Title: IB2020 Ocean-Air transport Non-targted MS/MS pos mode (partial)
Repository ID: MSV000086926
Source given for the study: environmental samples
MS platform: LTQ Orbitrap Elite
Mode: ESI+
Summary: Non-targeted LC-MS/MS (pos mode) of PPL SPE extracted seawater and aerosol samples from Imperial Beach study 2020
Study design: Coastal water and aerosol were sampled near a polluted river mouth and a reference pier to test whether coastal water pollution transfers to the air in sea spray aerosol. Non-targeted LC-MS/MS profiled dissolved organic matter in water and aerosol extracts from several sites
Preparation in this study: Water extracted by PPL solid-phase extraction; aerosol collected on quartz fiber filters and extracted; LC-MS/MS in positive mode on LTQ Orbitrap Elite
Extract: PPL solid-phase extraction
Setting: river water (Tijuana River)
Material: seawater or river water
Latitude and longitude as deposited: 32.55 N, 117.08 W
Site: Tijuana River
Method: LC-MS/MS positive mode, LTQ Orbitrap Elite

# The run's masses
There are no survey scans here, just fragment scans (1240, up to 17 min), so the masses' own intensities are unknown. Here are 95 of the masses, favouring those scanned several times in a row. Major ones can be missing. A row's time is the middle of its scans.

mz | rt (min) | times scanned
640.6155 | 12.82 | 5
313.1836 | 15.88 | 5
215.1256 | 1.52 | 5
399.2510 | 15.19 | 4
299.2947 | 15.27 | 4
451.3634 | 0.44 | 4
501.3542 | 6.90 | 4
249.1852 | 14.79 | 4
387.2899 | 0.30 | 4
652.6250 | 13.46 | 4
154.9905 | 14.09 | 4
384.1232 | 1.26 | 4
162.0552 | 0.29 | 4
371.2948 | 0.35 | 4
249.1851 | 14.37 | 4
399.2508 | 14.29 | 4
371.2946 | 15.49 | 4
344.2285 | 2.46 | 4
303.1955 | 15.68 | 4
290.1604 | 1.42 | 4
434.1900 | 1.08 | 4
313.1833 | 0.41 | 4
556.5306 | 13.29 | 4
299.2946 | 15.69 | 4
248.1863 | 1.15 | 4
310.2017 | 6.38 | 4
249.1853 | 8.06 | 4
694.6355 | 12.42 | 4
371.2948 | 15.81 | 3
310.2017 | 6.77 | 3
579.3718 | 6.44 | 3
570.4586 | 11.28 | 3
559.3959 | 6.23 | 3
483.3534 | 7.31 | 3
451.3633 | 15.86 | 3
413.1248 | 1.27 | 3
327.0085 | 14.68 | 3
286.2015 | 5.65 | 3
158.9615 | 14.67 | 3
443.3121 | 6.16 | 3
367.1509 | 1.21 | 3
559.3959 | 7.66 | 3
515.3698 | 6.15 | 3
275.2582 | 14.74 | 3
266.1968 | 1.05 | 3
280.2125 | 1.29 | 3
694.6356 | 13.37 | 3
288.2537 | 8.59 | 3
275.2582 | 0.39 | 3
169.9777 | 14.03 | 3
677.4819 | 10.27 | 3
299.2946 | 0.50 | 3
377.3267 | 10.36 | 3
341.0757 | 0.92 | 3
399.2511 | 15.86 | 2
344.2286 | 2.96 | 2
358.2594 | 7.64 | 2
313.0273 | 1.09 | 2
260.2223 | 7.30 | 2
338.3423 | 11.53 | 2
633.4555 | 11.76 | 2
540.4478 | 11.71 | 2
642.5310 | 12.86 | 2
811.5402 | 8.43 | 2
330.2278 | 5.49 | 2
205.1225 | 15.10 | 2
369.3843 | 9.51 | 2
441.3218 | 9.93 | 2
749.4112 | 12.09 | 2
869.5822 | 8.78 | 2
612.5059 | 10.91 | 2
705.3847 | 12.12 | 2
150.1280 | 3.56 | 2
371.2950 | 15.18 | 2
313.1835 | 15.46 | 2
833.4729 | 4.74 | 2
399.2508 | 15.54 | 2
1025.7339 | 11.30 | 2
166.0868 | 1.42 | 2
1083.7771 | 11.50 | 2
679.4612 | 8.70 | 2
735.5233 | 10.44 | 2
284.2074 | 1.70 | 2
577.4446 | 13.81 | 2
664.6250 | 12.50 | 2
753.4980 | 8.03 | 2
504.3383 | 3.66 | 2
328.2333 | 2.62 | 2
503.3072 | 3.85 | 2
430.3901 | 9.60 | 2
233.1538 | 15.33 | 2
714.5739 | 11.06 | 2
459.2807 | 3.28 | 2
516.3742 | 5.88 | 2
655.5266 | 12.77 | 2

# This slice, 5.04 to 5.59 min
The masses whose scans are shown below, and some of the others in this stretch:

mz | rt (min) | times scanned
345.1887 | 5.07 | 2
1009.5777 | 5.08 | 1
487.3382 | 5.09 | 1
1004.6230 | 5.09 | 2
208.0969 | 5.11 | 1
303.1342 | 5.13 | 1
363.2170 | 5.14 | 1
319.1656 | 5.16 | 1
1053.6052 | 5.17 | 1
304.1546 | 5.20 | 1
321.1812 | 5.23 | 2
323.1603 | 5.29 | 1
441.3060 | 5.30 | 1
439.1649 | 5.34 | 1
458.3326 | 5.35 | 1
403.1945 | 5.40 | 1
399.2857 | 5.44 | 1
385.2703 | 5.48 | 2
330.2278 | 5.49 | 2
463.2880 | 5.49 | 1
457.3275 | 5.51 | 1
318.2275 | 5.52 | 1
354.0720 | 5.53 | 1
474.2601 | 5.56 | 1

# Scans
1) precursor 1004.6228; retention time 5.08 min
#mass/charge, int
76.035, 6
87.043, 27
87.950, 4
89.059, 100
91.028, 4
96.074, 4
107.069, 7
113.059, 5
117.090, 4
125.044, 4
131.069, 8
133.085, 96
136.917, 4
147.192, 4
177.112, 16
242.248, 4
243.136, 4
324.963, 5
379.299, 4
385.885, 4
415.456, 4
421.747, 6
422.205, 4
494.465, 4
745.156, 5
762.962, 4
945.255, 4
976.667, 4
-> [M+NH4]+ of C44H90O23, probably OCCOCCOCCOCCOCCOCCOCCOCCOCCOCCOCCOCCOCCOCCOCCOCCOCCOCCOCCOCCOCCOCCO. Likely class: Organooxygen compounds.
Fragment ions:
- 87.043 C4H7O2+
- 89.059 C4H9O2+ from *CCOCCO
- 113.059 C6H9O2+
- 117.090 C6H13O2+
- 131.069 C6H11O3+
- 133.085 C6H13O3+ from *CCOCCOCCO
- 177.112 C8H17O4+ from *CCOCCOCCOCCO
Possible structures for C44H90O23 [M+NH4]+ (probability):
- OCCOCCOCCOCCOCCOCCOCCOCCOCCOCCOCCOCCOCCOCCOCCOCCOCCOCCOCCOCCOCCOCCO 73%
- something else 27%

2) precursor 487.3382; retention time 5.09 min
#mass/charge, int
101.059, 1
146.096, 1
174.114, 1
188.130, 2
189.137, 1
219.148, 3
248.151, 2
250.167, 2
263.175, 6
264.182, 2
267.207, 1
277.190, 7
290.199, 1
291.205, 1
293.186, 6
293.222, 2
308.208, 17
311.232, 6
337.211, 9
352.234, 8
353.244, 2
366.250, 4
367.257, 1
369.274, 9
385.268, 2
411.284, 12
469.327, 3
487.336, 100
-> Mass differences fit H2O to 469.327. Fragments with one fitting formula: 146.096 C10H12N+, 101.059 C5H9O2+.

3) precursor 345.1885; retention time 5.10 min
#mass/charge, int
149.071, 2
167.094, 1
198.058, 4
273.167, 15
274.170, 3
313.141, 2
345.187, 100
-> Ion C15H30NaO7+, likely [M+Na]+ of C15H30O7; structure open. A better scan would help confirm this.
Fragment ions:
- 273.167 C12H26NaO5+ (C3H4O2 lost)
- 345.187 precursor
Possible structures for C15H30O7 [M+Na]+ (probability):
- CCCCOCCOCCOCCOCCOCCC(=O)O 38%
- something else 62%

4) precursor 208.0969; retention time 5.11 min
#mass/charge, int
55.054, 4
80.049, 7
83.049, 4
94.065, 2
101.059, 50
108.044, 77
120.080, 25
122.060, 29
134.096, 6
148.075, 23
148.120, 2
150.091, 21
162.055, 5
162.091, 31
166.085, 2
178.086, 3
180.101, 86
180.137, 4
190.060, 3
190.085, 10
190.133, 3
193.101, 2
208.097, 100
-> Composition C11H14NO3+; not identified further.
Fragment ions:
- 55.054 C4H7+ (C7H7NO3 lost)
- 80.049 C5H6N+ (C6H8O3 lost)
- 83.049 C5H7O+ (C6H7NO2 lost)
- 101.059 C5H9O2+ (C6H5NO lost)
- 108.044 C6H6NO+ (C5H8O2 lost)
- 120.080 C8H10N+ (C3H4O3 lost)
- 122.060 C7H8NO+ (C4H6O2 lost)
- 134.096 C9H12N+ (C2H2O3 lost)
- 148.075 C9H10NO+ (C2H4O2 lost)
- 150.091 C9H12NO+ (C2H2O2 lost)
- 162.055 C9H8NO2+ (C2H6O lost)
- 162.091 C10H12NO+ (CH2O2 lost)
- 180.101 C10H14NO2+ (CO lost)
- 190.085 C11H12NO2+ (H2O lost)
- 208.097 precursor
Possible structures (probability):
- 5-[2-formyl-5-(hydroxymethyl)pyrrol-1-yl]pentanoic acid, O=Cc1ccc(CO)n1CCCCC(=O)O as [M+H-H2O]+ (in silico) 6%
- CC(C)C1C(=O)OCc2ccc(C=O)n21 as [M+H]+ 6%
- CC(CC(=O)O)Cn1c(C=O)ccc1CO as [M+H-H2O]+ (in silico) 3%
- something else 85%

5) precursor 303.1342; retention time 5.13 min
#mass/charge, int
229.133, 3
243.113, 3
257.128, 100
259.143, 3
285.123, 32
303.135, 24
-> Ion C16H19N2O4+, likely [M+H]+ of C16H18N2O4; structure open.
Fragment ions:
- 257.128 C15H17N2O2+ (CH2O2 lost)
- 285.123 C16H17N2O3+ (H2O lost)
- 303.135 precursor
Possible structures for C16H18N2O4 [M+H]+ (probability):
- C=CC1=C(C)C(=CC2=C(C)C(CCC(=O)O)C(=O)N2)NC1=O 10%
- CCC1=C(C)C(=O)NC1=CC1=NC(=O)C(CCC(=O)O)=C1C (in silico) 7%
- something else 83%

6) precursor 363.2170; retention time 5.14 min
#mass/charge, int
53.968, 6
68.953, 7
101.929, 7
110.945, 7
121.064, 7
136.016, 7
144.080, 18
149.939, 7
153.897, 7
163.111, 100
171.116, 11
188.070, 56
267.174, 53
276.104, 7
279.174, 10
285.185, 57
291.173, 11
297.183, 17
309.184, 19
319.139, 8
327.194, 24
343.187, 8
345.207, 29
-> Mass differences fit 2 H2O to 327.194, 3 H2O to 309.184. Fragments with one fitting formula: 171.116 C13H15+, 163.111 C11H15O+, 144.080 C10H10N+.

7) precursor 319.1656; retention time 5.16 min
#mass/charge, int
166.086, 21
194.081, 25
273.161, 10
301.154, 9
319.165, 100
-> Ion C17H23N2O4+, likely [M+H]+ of C17H22N2O4; structure open.
Fragment ions:
- 166.086 C9H12NO2+ (C8H11NO2 lost)
- 194.081 C10H12NO3+ (C7H11NO lost)
- 301.154 C17H21N2O3+ (H2O lost)
- 319.165 precursor

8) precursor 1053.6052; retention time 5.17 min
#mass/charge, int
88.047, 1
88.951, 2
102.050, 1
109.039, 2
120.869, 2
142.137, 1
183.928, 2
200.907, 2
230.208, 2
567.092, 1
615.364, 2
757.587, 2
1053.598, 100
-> Tentative composition C46H94NaO24+. This ion alone may not settle the call.

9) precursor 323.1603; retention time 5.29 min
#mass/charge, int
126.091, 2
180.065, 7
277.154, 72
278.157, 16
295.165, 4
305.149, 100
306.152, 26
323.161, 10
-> Ion C16H23N2O5+, likely [M+H]+ of C16H22N2O5; structure open.
Fragment ions:
- 180.065 C9H10NO3+ (C7H13NO2 lost)
- 277.154 C15H21N2O3+ (CH2O2 lost)
- 295.165 C15H23N2O4+ (CO lost)
- 305.149 C16H21N2O4+ (H2O lost)
- 323.161 precursor

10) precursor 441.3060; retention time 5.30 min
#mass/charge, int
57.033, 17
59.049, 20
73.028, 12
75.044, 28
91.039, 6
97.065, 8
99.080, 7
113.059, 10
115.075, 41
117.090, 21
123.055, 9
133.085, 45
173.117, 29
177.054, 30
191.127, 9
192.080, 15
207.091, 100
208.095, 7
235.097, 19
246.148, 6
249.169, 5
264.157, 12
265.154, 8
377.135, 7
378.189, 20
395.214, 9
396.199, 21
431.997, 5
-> Ion C21H45O9+, likely [M+H]+ of C21H44O9; structure open.
Fragment ions:
- 57.033 C3H5O+
- 59.049 C3H7O+
- 73.028 C3H5O2+
- 75.044 C3H7O2+
- 91.039 C3H7O3+
- 97.065 C6H9O+
- 99.080 C6H11O+
- 113.059 C6H9O2+
- 115.075 C6H11O2+
- 117.090 C6H13O2+
- 133.085 C6H13O3+
- 173.117 C9H17O3+
- 177.054 C10H9O3+
- 191.127 C9H19O4+
- 249.169 C12H25O5+ (C9H20O4 lost)

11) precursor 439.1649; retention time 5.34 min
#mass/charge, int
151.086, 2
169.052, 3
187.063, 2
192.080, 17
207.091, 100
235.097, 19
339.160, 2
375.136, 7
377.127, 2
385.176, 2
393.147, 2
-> Tentatively CC(O)CCc1nc(Cl)c(CO)n1Cc1ccc(-c2ccccc2-c2nn[nH]n2)cc1 or a related isomer (C22H23ClN6O2, [M+H]+).
Fragment ions:
- 192.080 C14H10N+
- 207.091 C14H11N2+
- 235.097 C14H11N4+
Possible structures for C22H23ClN6O2 [M+H]+ (probability):
- CC(O)CCc1nc(Cl)c(CO)n1Cc1ccc(-c2ccccc2-c2nn[nH]n2)cc1 41%
- CCCC(O)c1nc(Cl)c(CO)n1Cc1ccc(-c2ccccc2-c2nn[nH]n2)cc1 6%
- something else 53%

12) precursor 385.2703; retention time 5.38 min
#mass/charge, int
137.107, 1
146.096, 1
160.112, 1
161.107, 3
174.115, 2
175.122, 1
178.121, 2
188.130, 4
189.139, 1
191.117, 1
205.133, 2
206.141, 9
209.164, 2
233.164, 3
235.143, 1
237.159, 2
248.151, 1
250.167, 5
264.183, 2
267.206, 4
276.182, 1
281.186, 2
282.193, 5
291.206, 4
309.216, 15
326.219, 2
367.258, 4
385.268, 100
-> Tentative composition C20H37N2O5+.
Fragment ions:
- 137.107 C8H13N2+
- 146.096 C10H12N+
- 160.112 C11H14N+
- 161.107 C10H13N2+
- 174.115 C11H14N2+•
- 175.122 C11H15N2+
- 178.121 C11H16NO+
- 188.130 C12H16N2+•
- 189.139 C12H17N2+
- 191.117 C11H15N2O+
- 205.133 C12H17N2O+
- 206.141 C12H18N2O+•
- 209.164 C12H21N2O+ (C8H16O4 lost)
- 237.159 C13H21N2O2+ (C7H16O3 lost)
- 250.167 C14H22N2O2+•
- 264.183 C15H24N2O2+•
- 267.206 C15H27N2O2+ (C5H10O3 lost)
- 281.186 C15H25N2O3+ (C5H12O2 lost)
- 282.193 C15H26N2O3+•
- 291.206 C17H27N2O2+
- 309.216 C17H29N2O3+ (C3H8O2 lost)
- 326.219 C17H30N2O4+•
- 367.258 C20H35N2O4+ (H2O lost)
- 385.268 precursor

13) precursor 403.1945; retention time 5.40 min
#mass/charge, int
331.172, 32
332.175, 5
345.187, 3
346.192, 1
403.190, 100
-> Ion C17H32NaO9+, likely [M+Na]+ of C17H32O9; structure open. Likely class: Carboxylic acids and derivatives.
Fragment ions:
- 331.172 C14H28NaO7+ (C3H4O2 lost)
- 345.187 C15H30NaO7+ (C2H2O2 lost)
- 403.190 precursor
Possible structures for C17H32O9 [M+Na]+ (probability):
- C=CCOCCOCCOCCOCCOCCOCCOCC(=O)O 21%
- C=COCCOCCOCCOCCOCCOCCOCCC(=O)O 13%
- C=CC(=O)OCCOCCOCCOCCOCCOCCOCCO 4%
- something else 62%

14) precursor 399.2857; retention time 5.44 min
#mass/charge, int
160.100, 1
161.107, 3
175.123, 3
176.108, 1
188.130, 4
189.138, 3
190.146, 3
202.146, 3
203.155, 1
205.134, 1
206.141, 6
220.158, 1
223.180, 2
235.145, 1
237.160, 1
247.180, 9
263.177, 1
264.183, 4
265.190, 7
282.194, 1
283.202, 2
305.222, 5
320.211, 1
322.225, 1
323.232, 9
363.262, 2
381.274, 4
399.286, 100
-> Tentative formulas, best first: C21H39N2O5+, score 0.89. Top candidate: [M+H]+ of C21H38N2O5. If C21H39N2O5+: peaks explained: 381.274 C21H37N2O4+, 363.262 C21H35N2O3+, 323.232 C18H31N2O3+, 305.222 C18H29N2O2+, 283.202 C15H27N2O3+, 265.190 C15H25N2O2+, 223.180 C13H23N2O+, 205.134 C12H17N2O+, 189.138 C12H17N2+, 175.123 C11H15N2+, 161.107 C10H13N2+. Mass differences fit H2O to 381.274, 2 H2O to 363.262.

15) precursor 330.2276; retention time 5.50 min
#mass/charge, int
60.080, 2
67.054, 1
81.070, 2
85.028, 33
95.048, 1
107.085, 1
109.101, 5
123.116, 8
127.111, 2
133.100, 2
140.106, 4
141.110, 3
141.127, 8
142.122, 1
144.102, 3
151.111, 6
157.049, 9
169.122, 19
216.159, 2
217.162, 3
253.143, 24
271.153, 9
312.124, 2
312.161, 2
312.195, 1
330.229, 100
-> Lipid: CAR 10:1;O (C17H31NO5, [M+H]+).
Fragment ions:
- 60.080 C3H10N+
- 81.070 C6H9+
- 85.028 C4H5O2+
- 109.101 C8H13+
- 123.116 C9H15+
- 127.111 C8H15O+
- 133.100 C10H13+
- 140.106 C8H14NO+ (C9H18O4 lost)
- 141.127 C9H17O+ (C8H15NO4 lost)
- 144.102 C7H14NO2+ (C10H18O3 lost)
- 151.111 C10H15O+ (C7H17NO4 lost)
- 157.049 C7H9O4+ (C10H23NO lost)
- 169.122 C10H17O2+ (C7H15NO3 lost)
- 216.159 C11H22NO3+ (C6H10O2 lost)
- 253.143 C14H21O4+
- 271.153 C14H23O5+ (C3H9N lost)
- 330.229 precursor

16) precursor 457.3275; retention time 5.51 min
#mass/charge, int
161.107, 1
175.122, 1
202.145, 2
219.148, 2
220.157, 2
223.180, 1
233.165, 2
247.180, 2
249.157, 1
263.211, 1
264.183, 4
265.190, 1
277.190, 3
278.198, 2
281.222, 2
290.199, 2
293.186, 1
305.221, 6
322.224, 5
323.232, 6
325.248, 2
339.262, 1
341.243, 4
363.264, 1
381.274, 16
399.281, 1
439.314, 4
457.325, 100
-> Tentative composition C24H45N2O6+.
Fragment ions:
- 161.107 C10H13N2+
- 175.122 C11H15N2+
- 202.145 C13H18N2+•
- 219.148 C13H19N2O+
- 220.157 C13H20N2O+•
- 223.180 C13H23N2O+
- 233.165 C14H21N2O+
- 247.180 C15H23N2O+
- 263.211 C16H27N2O+ (C8H18O5 lost)
- 264.183 C15H24N2O2+•
- 265.190 C15H25N2O2+ (C9H20O4 lost)
- 278.198 C16H26N2O2+•
- 281.222 C16H29N2O2+ (C8H16O4 lost)
- 322.224 C18H30N2O3+•
- 323.232 C18H31N2O3+ (C6H14O3 lost)
- 325.248 C18H33N2O3+ (C6H12O3 lost)
- 339.262 C19H35N2O3+ (C5H10O3 lost)
- 341.243 C18H33N2O4+ (C6H12O2 lost)
- 363.264 C21H35N2O3+
- 381.274 C21H37N2O4+ (C3H8O2 lost)
- 439.314 C24H43N2O5+ (H2O lost)
- 457.325 precursor

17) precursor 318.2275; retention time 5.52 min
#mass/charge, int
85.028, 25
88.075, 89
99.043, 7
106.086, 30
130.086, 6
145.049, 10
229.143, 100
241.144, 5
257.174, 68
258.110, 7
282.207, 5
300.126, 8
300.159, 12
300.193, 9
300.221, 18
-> Tentative composition C16H32NO5+.
Fragment ions:
- 85.028 C4H5O2+
- 88.075 C4H10NO+
- 99.043 C5H7O2+
- 106.086 C4H12NO2+
- 130.086 C6H12NO2+ (C10H20O3 lost)
- 145.049 C6H9O4+ (C10H23NO lost)
- 229.143 C12H21O4+ (C4H11NO lost)
- 241.144 C13H21O4+
- 257.174 C14H25O4+ (C2H7NO lost)
- 282.207 C16H28NO3+ (2 H2O lost)
Possible structures for C16H31NO5 [M+H]+ (probability):
- O=C(O)CCCCCCCCCCC(=O)OCCNCCO (in silico) 11%
- something else 89%

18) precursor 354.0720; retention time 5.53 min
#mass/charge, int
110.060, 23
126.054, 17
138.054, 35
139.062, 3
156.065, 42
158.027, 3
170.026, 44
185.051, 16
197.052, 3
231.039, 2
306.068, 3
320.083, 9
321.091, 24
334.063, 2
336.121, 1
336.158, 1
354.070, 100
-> Formula C15H13F2N3O3S, ion [M+H]+. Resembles 4'-O-Demethyl pantoprazole sulfide (COc1c(CSc2nc3ccc(OC(F)F)cc3[nH]2)[nH]ccc1=O) but not peak for peak; possibly an isomer.
Fragment ions:
- 110.060 C6H8NO+
- 126.054 C6H8NO2+
- 138.054 C7H8NO2+
- 170.026 C7H8NO2S+ (C8H6F2N2O lost)
- 185.051 C8H7F2N2O+ (C7H7NO2S lost)
- 231.039 C9H9F2N2OS+ (C6H5NO2 lost)
- 306.068 C14H10F2N3O3+ (CH4S lost)
- 320.083 C15H12F2N3O3+ (H2S lost)
- 321.091 C15H13F2N3O3+•
- 354.070 precursor

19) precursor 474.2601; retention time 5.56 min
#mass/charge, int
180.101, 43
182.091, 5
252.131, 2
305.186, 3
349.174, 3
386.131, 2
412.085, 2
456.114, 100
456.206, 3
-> Tentative composition C25H36N3O6+. A better scan would help confirm this. Much of the strong signal is not assigned to this ion.

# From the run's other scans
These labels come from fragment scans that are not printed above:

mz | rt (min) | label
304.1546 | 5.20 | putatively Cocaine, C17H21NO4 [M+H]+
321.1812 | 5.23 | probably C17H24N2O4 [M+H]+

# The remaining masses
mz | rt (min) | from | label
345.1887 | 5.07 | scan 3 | probably C15H30O7 [M+Na]+
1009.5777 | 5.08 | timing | probably [M+Na]+ of the molecule that gives 1004.6230 (C44H90O23), usually a lab contaminant
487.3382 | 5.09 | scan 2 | unknown
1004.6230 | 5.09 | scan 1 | likely OCCOCCOCCOCCOCCOCCOCCOCCOCCOCCOCCOCCOCCOCCOCCOCCOCCOCCOCCOCCOCCOCCO, C44H90O23 [M+NH4]+, usually a lab contaminant
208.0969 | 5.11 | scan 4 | C11H14NO3+
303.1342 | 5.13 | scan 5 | probably C16H18N2O4 [M+H]+
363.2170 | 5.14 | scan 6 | unknown
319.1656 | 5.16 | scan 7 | probably C17H22N2O4 [M+H]+
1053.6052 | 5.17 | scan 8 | tentatively C46H94NaO24+
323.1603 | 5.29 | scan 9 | probably C16H22N2O5 [M+H]+
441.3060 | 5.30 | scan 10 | probably C21H44O9 [M+H]+
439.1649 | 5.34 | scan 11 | tentatively CC(O)CCc1nc(Cl)c(CO)n1Cc1ccc(-c2ccccc2-c2nn[nH]n2)cc1 or an isomer, C22H23ClN6O2 [M+H]+
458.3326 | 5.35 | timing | probably [M+NH4]+ of the molecule that gives 441.3060 (C21H44O9)
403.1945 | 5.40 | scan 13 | probably C17H32O9 [M+Na]+
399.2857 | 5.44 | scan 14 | unknown
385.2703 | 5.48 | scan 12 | tentatively C20H37N2O5+
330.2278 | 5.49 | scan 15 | CAR 10:1;O, C17H31NO5 [M+H]+
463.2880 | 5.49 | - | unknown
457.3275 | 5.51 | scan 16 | tentatively C24H45N2O6+
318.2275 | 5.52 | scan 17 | tentatively C16H32NO5+
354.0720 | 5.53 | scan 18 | tentatively 4'-O-Demethyl pantoprazole sulfide or an isomer, C15H13F2N3O3S [M+H]+
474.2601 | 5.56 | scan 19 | tentatively C25H36N3O6+ (the spectrum may be mixed)

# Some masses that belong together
- At 5.09 min, 2 masses probably come from one molecule, likely OCCOCCOCCOCCOCCOCCOCCOCCOCCOCCOCCOCCOCCOCCOCCOCCOCCOCCOCCOCCOCCOCCO (C44H90O23), usually a lab contaminant: 1004.6230 [M+NH4]+ and 1009.5777 [M+Na]+.
- At 5.30 min, 2 masses probably come from one molecule, C21H44O9: 441.3060 [M+H]+ and 458.3326 [M+NH4]+.